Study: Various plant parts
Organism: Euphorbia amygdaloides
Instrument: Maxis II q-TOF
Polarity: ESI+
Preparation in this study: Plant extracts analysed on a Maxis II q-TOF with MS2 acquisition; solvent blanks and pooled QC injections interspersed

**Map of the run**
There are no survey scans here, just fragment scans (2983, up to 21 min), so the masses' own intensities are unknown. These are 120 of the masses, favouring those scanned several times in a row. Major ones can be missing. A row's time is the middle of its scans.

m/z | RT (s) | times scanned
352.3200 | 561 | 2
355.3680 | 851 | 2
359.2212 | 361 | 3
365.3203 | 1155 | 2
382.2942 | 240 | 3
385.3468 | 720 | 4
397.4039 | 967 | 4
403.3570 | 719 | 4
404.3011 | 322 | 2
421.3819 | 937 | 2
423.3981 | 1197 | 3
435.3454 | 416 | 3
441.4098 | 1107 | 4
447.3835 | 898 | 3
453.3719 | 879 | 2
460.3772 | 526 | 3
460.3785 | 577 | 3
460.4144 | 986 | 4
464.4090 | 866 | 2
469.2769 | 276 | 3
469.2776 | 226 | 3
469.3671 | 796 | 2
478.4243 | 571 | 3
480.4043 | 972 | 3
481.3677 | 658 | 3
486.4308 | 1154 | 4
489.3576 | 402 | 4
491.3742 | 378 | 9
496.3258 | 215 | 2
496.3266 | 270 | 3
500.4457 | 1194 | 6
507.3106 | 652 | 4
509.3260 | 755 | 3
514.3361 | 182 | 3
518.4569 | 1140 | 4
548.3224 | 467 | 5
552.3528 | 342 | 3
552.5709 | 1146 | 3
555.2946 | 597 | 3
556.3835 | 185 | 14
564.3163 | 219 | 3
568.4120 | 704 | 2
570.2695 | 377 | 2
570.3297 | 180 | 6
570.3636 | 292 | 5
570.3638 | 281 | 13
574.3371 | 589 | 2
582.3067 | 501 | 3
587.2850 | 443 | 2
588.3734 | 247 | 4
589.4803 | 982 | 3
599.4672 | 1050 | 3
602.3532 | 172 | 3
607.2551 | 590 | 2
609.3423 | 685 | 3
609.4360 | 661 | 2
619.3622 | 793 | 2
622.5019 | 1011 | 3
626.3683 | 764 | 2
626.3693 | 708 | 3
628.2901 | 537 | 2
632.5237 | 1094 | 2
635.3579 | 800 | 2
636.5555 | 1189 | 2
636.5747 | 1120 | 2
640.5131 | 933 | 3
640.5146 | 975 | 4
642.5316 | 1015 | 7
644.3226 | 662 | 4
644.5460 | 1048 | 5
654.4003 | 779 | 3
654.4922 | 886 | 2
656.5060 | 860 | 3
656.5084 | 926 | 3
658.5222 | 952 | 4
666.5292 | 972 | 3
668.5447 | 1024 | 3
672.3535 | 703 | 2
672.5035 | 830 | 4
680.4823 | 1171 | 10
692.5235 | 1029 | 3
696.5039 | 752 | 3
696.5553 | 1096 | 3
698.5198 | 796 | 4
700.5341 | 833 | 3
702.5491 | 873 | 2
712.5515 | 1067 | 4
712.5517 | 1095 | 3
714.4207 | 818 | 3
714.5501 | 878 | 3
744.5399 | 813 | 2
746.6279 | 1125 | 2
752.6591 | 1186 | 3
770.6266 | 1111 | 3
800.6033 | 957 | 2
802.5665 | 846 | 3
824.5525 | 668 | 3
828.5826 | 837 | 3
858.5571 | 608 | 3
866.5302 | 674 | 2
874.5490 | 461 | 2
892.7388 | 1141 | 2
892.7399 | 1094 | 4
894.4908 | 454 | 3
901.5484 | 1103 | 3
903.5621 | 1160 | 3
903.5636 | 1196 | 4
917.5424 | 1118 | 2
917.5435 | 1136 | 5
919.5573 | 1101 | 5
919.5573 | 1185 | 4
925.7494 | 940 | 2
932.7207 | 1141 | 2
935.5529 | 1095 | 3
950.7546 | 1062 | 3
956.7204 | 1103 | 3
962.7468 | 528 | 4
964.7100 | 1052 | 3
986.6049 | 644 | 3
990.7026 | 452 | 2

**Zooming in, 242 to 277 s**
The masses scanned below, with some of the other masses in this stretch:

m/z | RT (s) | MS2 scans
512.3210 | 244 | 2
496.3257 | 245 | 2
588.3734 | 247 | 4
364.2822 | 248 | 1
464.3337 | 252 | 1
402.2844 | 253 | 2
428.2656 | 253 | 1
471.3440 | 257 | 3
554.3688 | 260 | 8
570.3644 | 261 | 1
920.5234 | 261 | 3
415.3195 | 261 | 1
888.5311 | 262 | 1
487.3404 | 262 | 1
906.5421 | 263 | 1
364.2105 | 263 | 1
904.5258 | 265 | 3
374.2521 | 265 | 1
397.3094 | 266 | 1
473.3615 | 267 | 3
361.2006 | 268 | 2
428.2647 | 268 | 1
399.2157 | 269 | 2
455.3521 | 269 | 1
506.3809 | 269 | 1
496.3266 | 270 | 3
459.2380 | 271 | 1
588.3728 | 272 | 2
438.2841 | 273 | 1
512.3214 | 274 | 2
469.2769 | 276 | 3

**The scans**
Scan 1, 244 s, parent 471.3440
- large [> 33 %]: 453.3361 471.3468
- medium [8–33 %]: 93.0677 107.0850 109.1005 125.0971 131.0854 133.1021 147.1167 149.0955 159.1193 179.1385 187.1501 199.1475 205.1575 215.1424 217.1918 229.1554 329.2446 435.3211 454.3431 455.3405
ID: The ion is C30H47O4+. This scan alone may not settle the call.

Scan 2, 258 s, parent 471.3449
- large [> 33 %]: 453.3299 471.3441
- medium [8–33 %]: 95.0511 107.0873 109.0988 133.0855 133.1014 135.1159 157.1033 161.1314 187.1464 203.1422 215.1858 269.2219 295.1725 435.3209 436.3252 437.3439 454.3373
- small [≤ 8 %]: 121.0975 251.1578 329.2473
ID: Best ion formula, uncertain: C30H47O4+.

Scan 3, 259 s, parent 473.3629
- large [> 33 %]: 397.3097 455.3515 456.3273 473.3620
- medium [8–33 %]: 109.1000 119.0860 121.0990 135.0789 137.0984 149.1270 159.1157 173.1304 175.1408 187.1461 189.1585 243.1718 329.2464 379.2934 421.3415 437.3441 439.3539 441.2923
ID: The ion is C30H49O4+.

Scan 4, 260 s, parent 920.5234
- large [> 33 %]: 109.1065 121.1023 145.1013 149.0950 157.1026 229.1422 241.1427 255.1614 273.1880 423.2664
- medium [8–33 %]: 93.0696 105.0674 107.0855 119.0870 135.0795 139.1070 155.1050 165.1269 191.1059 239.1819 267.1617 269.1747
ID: Best ion formula, uncertain: C45H78NO18+. This scan alone may not settle the call.
Fragment ions: m/z 423.2664 C31H35O+; m/z 269.1747 C18H23NO+•; m/z 255.1614 C17H21NO+•; m/z 241.1427 C13H21O4+; m/z 229.1422 C12H21O4+; m/z 191.1059 C12H15O2+; m/z 165.1269 C11H17O+; m/z 155.1050 C9H15O2+; m/z 149.0950 C10H13O+; m/z 145.1013 C11H13+; m/z 135.0795 C9H11O+; m/z 107.0855 C8H11+; m/z 93.0696 C7H9+

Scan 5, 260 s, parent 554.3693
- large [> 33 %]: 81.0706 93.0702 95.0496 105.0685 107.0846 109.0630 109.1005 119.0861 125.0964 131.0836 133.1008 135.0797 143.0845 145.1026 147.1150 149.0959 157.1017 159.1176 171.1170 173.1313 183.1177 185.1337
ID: Best ion formula, uncertain: C30H52NO8+. This scan alone may not settle the call.
Fragment ions: m/z 173.1313 C13H17+; m/z 149.0959 C10H13O+; m/z 147.1150 C11H15+; m/z 143.0845 C11H11+; m/z 135.0797 C9H11O+; m/z 109.1005 C8H13+; m/z 107.0846 C8H11+; m/z 105.0685 C8H9+; m/z 95.0496 C6H7O+; m/z 93.0702 C7H9+

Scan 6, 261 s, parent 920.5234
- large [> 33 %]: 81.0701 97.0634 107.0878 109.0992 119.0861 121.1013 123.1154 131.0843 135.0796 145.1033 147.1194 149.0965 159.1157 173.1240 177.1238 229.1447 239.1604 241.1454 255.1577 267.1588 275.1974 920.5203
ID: Best ion formula, uncertain: C45H78NO18+. This scan alone may not settle the call.

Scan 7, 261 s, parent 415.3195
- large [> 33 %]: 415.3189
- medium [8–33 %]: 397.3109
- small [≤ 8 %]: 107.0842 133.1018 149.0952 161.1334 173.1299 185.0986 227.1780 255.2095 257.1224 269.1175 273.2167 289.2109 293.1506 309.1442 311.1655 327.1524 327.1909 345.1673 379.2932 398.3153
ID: The ion is C27H43O3+.

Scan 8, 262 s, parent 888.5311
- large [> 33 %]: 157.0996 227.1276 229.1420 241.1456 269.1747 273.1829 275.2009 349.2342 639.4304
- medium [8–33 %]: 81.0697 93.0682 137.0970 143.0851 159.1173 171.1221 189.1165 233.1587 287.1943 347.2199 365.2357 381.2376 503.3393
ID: Best ion formula, uncertain: C45H78NO16+.
Fragment ions: m/z 349.2342 C21H33O4+; m/z 347.2199 C21H31O4+; m/z 273.1829 C18H25O2+; m/z 269.1747 C18H23NO+•; m/z 241.1456 C16H19NO+•; m/z 229.1420 C12H21O4+; m/z 227.1276 C12H19O4+; m/z 157.0996 C12H13+; m/z 143.0851 C11H11+; m/z 81.0697 C6H9+

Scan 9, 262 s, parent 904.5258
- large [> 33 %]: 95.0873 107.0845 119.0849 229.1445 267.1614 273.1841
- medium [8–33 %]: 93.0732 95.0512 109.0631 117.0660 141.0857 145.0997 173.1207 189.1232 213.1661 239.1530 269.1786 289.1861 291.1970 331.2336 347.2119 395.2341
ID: Best ion formula, uncertain: C45H78NO17+.

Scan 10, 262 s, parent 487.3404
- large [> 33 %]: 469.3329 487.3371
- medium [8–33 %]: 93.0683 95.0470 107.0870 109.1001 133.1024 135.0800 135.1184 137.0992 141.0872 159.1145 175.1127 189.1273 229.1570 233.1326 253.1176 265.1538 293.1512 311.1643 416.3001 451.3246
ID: The ion is C30H47O5+.

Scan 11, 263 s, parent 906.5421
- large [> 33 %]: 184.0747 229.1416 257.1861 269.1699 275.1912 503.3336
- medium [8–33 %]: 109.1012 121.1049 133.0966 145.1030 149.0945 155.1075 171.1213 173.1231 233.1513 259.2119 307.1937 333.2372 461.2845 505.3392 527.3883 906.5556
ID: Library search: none. Formula: undetermined. Small ions: 109.1012 C8H13+.

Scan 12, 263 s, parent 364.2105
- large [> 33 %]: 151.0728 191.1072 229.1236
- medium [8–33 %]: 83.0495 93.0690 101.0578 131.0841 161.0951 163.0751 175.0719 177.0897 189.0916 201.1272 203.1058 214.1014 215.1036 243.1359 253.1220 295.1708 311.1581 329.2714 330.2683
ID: Best ion formula, uncertain: C20H30NO5+.

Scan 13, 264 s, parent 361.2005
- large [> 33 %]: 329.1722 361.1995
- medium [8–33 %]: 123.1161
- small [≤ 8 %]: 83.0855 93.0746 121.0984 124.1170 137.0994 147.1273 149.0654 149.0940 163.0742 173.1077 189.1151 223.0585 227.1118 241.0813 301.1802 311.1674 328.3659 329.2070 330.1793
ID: C21H29O5+; most likely C21H28O5 as [M+H]+. No structure assigned.
Fragment ions: m/z 361.1995 C21H29O5+ (precursor); m/z 330.1793 C20H26O4+•; m/z 329.1722 C20H25O4+ (loss of CH4O); m/z 223.0585 C11H11O5+ (loss of C10H18); m/z 163.0742 C10H11O2+ (loss of C11H18O3); m/z 123.1161 C9H15+

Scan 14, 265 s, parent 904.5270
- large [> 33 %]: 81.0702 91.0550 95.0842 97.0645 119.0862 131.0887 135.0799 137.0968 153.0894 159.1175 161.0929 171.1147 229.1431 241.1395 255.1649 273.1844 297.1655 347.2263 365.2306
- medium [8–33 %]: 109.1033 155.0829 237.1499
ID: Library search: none. Formula: undetermined. Small ions: 135.0799 C9H11O+, 97.0645 C6H9O+, 81.0702 C6H9+.

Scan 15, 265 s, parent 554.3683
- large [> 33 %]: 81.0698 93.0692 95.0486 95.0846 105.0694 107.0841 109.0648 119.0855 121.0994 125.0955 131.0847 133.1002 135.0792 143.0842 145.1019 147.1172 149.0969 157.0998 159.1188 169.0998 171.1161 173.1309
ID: C30H52NO8+; most likely C30H48O8 as [M+NH4]+. No structure assigned.
Fragment ions: m/z 173.1309 C13H17+; m/z 171.1161 C13H15+; m/z 169.0998 C13H13+; m/z 157.0998 C12H13+; m/z 143.0842 C11H11+; m/z 135.0792 C9H11O+; m/z 131.0847 C10H11+; m/z 125.0955 C8H13O+; m/z 119.0855 C9H11+; m/z 109.0648 C7H9O+; m/z 107.0841 C8H11+; m/z 105.0694 C8H9+; m/z 95.0846 C7H11+; m/z 95.0486 C6H7O+; m/z 93.0692 C7H9+; m/z 81.0698 C6H9+
Structure candidates for C30H48O8 [M+NH4]+, most likely first: Pladienolide B, CCC(O)C(C)C1OC1CC(C)C=CC=C(C)C1OC(=O)CC(O)CCC(C)(O)C(OC(C)=O)C=CC1C (0.08); CCC(O)C(C)C1OC1CC(C)(O)C=CC=C(C)C1OC(=O)CC(O)CCC(C)C(OC(C)=O)C=CC1C (0.06); other (0.86)

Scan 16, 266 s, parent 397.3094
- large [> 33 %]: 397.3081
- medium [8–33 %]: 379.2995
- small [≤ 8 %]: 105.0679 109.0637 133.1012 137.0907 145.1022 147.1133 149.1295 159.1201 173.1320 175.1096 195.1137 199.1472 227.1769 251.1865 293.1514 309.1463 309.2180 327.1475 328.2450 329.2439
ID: The ion is C27H41O2+.

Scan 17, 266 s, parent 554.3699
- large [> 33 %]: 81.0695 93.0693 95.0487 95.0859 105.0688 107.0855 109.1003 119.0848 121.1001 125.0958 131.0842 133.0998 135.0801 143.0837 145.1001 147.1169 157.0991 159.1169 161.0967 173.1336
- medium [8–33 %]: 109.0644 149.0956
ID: C30H52NO8+; most likely C30H48O8 as [M+NH4]+. No structure assigned.
Fragment ions: m/z 159.1169 C12H15+; m/z 149.0956 C10H13O+; m/z 147.1169 C11H15+; m/z 145.1001 C11H13+; m/z 143.0837 C11H11+; m/z 135.0801 C9H11O+; m/z 131.0842 C10H11+; m/z 125.0958 C8H13O+; m/z 119.0848 C9H11+; m/z 109.1003 C8H13+; m/z 109.0644 C7H9O+; m/z 107.0855 C8H11+; m/z 105.0688 C8H9+; m/z 95.0859 C7H11+; m/z 95.0487 C6H7O+; m/z 93.0693 C7H9+; m/z 81.0695 C6H9+
Structure candidates for C30H48O8 [M+NH4]+, most likely first: Pladienolide B, CCC(O)C(C)C1OC1CC(C)C=CC=C(C)C1OC(=O)CC(O)CCC(C)(O)C(OC(C)=O)C=CC1C (0.17); other (0.83)

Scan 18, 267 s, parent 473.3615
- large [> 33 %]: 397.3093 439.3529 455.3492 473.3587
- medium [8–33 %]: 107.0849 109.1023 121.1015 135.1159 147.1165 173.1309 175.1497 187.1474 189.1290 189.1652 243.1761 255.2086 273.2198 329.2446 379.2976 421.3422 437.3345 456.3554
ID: The ion is C30H49O4+. Likely class: Prenol lipids.
Fragment ions: m/z 473.3587 C30H49O4+ (precursor); m/z 455.3492 C30H47O3+ (loss of H2O); m/z 397.3093 C27H41O2+ (loss of C3H8O2); m/z 379.2976 C27H39O+; m/z 329.2446 C22H33O2+ (loss of C8H16O2); m/z 273.2198 C19H29O+; m/z 255.2086 C19H27+; m/z 187.1474 C14H19+; m/z 173.1309 C13H17+; m/z 147.1165 C11H15+; m/z 135.1159 C10H15+; m/z 107.0849 C8H11+

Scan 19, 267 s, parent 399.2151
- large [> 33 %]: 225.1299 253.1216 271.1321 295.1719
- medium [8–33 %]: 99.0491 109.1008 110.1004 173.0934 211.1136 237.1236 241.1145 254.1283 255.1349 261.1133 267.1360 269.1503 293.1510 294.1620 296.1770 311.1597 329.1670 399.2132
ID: Best ion formula, uncertain: C24H31O5+.

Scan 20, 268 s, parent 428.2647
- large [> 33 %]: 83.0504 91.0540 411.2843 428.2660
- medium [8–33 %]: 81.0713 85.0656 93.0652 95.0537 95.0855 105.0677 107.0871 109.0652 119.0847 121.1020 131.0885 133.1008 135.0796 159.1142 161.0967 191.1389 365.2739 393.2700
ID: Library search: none. Formula: undetermined. Small ions: 135.0796 C9H11O+, 119.0847 C9H11+, 95.0855 C7H11+, 91.0540 C7H7+.

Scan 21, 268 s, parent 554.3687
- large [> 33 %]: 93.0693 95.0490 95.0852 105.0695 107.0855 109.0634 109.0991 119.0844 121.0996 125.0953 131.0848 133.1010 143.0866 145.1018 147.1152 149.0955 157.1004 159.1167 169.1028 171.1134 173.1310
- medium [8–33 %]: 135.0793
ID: C30H52NO8+; most likely C30H48O8 as [M+NH4]+. No structure assigned.
Fragment ions: m/z 173.1310 C13H17+; m/z 159.1167 C12H15+; m/z 157.1004 C12H13+; m/z 149.0955 C10H13O+; m/z 147.1152 C11H15+; m/z 135.0793 C9H11O+; m/z 131.0848 C10H11+; m/z 125.0953 C8H13O+; m/z 119.0844 C9H11+; m/z 109.0634 C7H9O+; m/z 107.0855 C8H11+; m/z 105.0695 C8H9+; m/z 95.0852 C7H11+; m/z 95.0490 C6H7O+; m/z 93.0693 C7H9+
Structure candidates for C30H48O8 [M+NH4]+, most likely first: Pladienolide B, CCC(O)C(C)C1OC1CC(C)C=CC=C(C)C1OC(=O)CC(O)CCC(C)(O)C(OC(C)=O)C=CC1C (0.17); other (0.83)

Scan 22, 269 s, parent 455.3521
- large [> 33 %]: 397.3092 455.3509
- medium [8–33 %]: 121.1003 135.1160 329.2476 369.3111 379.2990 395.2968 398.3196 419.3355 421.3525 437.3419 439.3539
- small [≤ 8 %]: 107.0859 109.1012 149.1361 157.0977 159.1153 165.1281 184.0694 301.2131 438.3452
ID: The ion is C30H47O3+.
Fragment ions: m/z 455.3509 C30H47O3+ (precursor); m/z 397.3092 C27H41O2+ (loss of C3H6O); m/z 379.2990 C27H39O+ (loss of C3H8O2); m/z 301.2131 C20H29O2+ (loss of C10H18O); m/z 159.1153 C12H15+; m/z 135.1160 C10H15+; m/z 109.1012 C8H13+; m/z 107.0859 C8H11+

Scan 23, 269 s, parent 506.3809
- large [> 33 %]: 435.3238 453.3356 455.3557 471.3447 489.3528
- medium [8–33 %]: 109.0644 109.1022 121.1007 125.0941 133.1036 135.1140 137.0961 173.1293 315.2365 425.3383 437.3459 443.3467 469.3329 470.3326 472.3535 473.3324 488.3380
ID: Best ion formula, uncertain: C30H52NO5+.
Fragment ions: m/z 489.3528 C30H49O5+ (loss of NH3); m/z 472.3535 C30H48O4+•; m/z 471.3447 C30H47O4+ (loss of H2O + NH3); m/z 453.3356 C30H45O3+ (loss of 2 H2O + NH3); m/z 437.3459 C26H47NO4+•; m/z 435.3238 C30H43O2+; m/z 425.3383 C29H45O2+; m/z 137.0961 C9H13O+; m/z 109.0644 C7H9O+

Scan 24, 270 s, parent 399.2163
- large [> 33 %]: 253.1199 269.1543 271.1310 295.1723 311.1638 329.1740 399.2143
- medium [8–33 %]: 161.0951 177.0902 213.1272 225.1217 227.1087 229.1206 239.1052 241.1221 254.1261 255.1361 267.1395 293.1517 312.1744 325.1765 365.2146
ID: Best ion formula, uncertain: C24H31O5+.
Fragment ions: m/z 399.2143 C24H31O5+ (precursor); m/z 329.1740 C20H25O4+ (loss of C4H6O); m/z 325.1765 C21H25O3+ (loss of C3H6O2); m/z 311.1638 C20H23O3+ (loss of C4H8O2); m/z 293.1517 C20H21O2+ (loss of C4H10O3); m/z 271.1310 C17H19O3+ (loss of C7H12O2); m/z 255.1361 C17H19O2+ (loss of C7H12O3); m/z 253.1199 C17H17O2+ (loss of C7H14O3); m/z 241.1221 C16H17O2+ (loss of C8H14O3); m/z 239.1052 C16H15O2+ (loss of C8H16O3); m/z 229.1206 C15H17O2+ (loss of C9H14O3); m/z 213.1272 C15H17O+ (loss of C9H14O4); m/z 177.0902 C11H13O2+; m/z 161.0951 C11H13O+

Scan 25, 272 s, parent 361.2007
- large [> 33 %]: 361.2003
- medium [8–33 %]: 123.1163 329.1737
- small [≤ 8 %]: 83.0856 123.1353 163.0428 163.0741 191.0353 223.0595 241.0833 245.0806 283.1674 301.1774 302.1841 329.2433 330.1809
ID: C21H29O5+; most likely C21H28O5 as [M+H]+. No structure assigned.
Fragment ions: m/z 361.2003 C21H29O5+ (precursor); m/z 330.1809 C20H26O4+•; m/z 329.1737 C20H25O4+ (loss of CH4O); m/z 301.1774 C19H25O3+ (loss of C2H4O2); m/z 223.0595 C11H11O5+ (loss of C10H18); m/z 163.0741 C10H11O2+ (loss of C11H18O3); m/z 123.1163 C9H15+; m/z 83.0856 C6H11+

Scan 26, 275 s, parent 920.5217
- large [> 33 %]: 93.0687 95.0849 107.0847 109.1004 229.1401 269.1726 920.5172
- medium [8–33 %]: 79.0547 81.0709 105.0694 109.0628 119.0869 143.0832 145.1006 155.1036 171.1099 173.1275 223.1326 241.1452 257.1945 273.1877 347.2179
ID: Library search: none. Formula: undetermined. Small ions: 173.1275 C8H17N2O2+, 145.1006 C11H13+, 109.1004 C8H13+, 107.0847 C8H11+, 105.0694 C8H9+, 95.0849 C7H11+, 93.0687 C7H9+.

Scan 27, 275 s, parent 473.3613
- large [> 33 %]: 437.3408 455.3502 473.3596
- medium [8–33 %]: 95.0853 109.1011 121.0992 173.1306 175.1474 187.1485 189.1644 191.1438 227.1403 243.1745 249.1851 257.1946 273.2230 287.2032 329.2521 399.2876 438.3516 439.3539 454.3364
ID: The ion is C30H49O4+.

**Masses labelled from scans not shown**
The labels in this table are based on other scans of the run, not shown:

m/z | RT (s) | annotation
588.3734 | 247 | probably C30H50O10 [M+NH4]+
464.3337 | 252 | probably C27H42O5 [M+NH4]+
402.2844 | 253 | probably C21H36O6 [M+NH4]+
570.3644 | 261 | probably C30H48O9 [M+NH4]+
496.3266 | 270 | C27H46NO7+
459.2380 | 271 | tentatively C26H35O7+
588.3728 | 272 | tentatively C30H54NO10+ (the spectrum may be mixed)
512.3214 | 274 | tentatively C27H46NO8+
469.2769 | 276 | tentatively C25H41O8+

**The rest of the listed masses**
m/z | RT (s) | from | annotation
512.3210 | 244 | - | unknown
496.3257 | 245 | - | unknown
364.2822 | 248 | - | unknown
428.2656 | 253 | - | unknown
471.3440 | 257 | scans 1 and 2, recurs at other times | probably C30H47O4+ (perhaps background, or a peak's tail)
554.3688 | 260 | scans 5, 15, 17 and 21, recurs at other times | probably C30H48O8 [M+NH4]+ (perhaps background, or a peak's tail)
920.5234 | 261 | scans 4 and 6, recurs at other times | tentatively C45H78NO18+ (perhaps background, or a peak's tail)
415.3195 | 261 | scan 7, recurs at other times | probably C27H43O3+ (perhaps background, or a peak's tail)
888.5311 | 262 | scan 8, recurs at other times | tentatively C45H78NO16+ (perhaps background, or a peak's tail)
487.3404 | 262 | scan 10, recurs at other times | probably C30H47O5+ (perhaps background, or a peak's tail)
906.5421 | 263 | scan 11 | unknown
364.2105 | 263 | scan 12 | tentatively C20H30NO5+
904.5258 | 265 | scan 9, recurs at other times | tentatively C45H78NO17+ (perhaps background, or a peak's tail)
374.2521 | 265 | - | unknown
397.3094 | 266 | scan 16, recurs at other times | probably C27H41O2+ (perhaps background, or a peak's tail)
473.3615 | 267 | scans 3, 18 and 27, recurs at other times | probably C30H49O4+ (perhaps background, or a peak's tail)
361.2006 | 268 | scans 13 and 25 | probably C21H28O5 [M+H]+
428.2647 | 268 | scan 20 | unknown
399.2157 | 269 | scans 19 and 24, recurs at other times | tentatively C24H31O5+ (perhaps background, or a peak's tail)
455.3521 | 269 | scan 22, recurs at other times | C30H47O3+ (perhaps background, or a peak's tail)
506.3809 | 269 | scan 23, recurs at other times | tentatively C30H52NO5+ (perhaps background, or a peak's tail)
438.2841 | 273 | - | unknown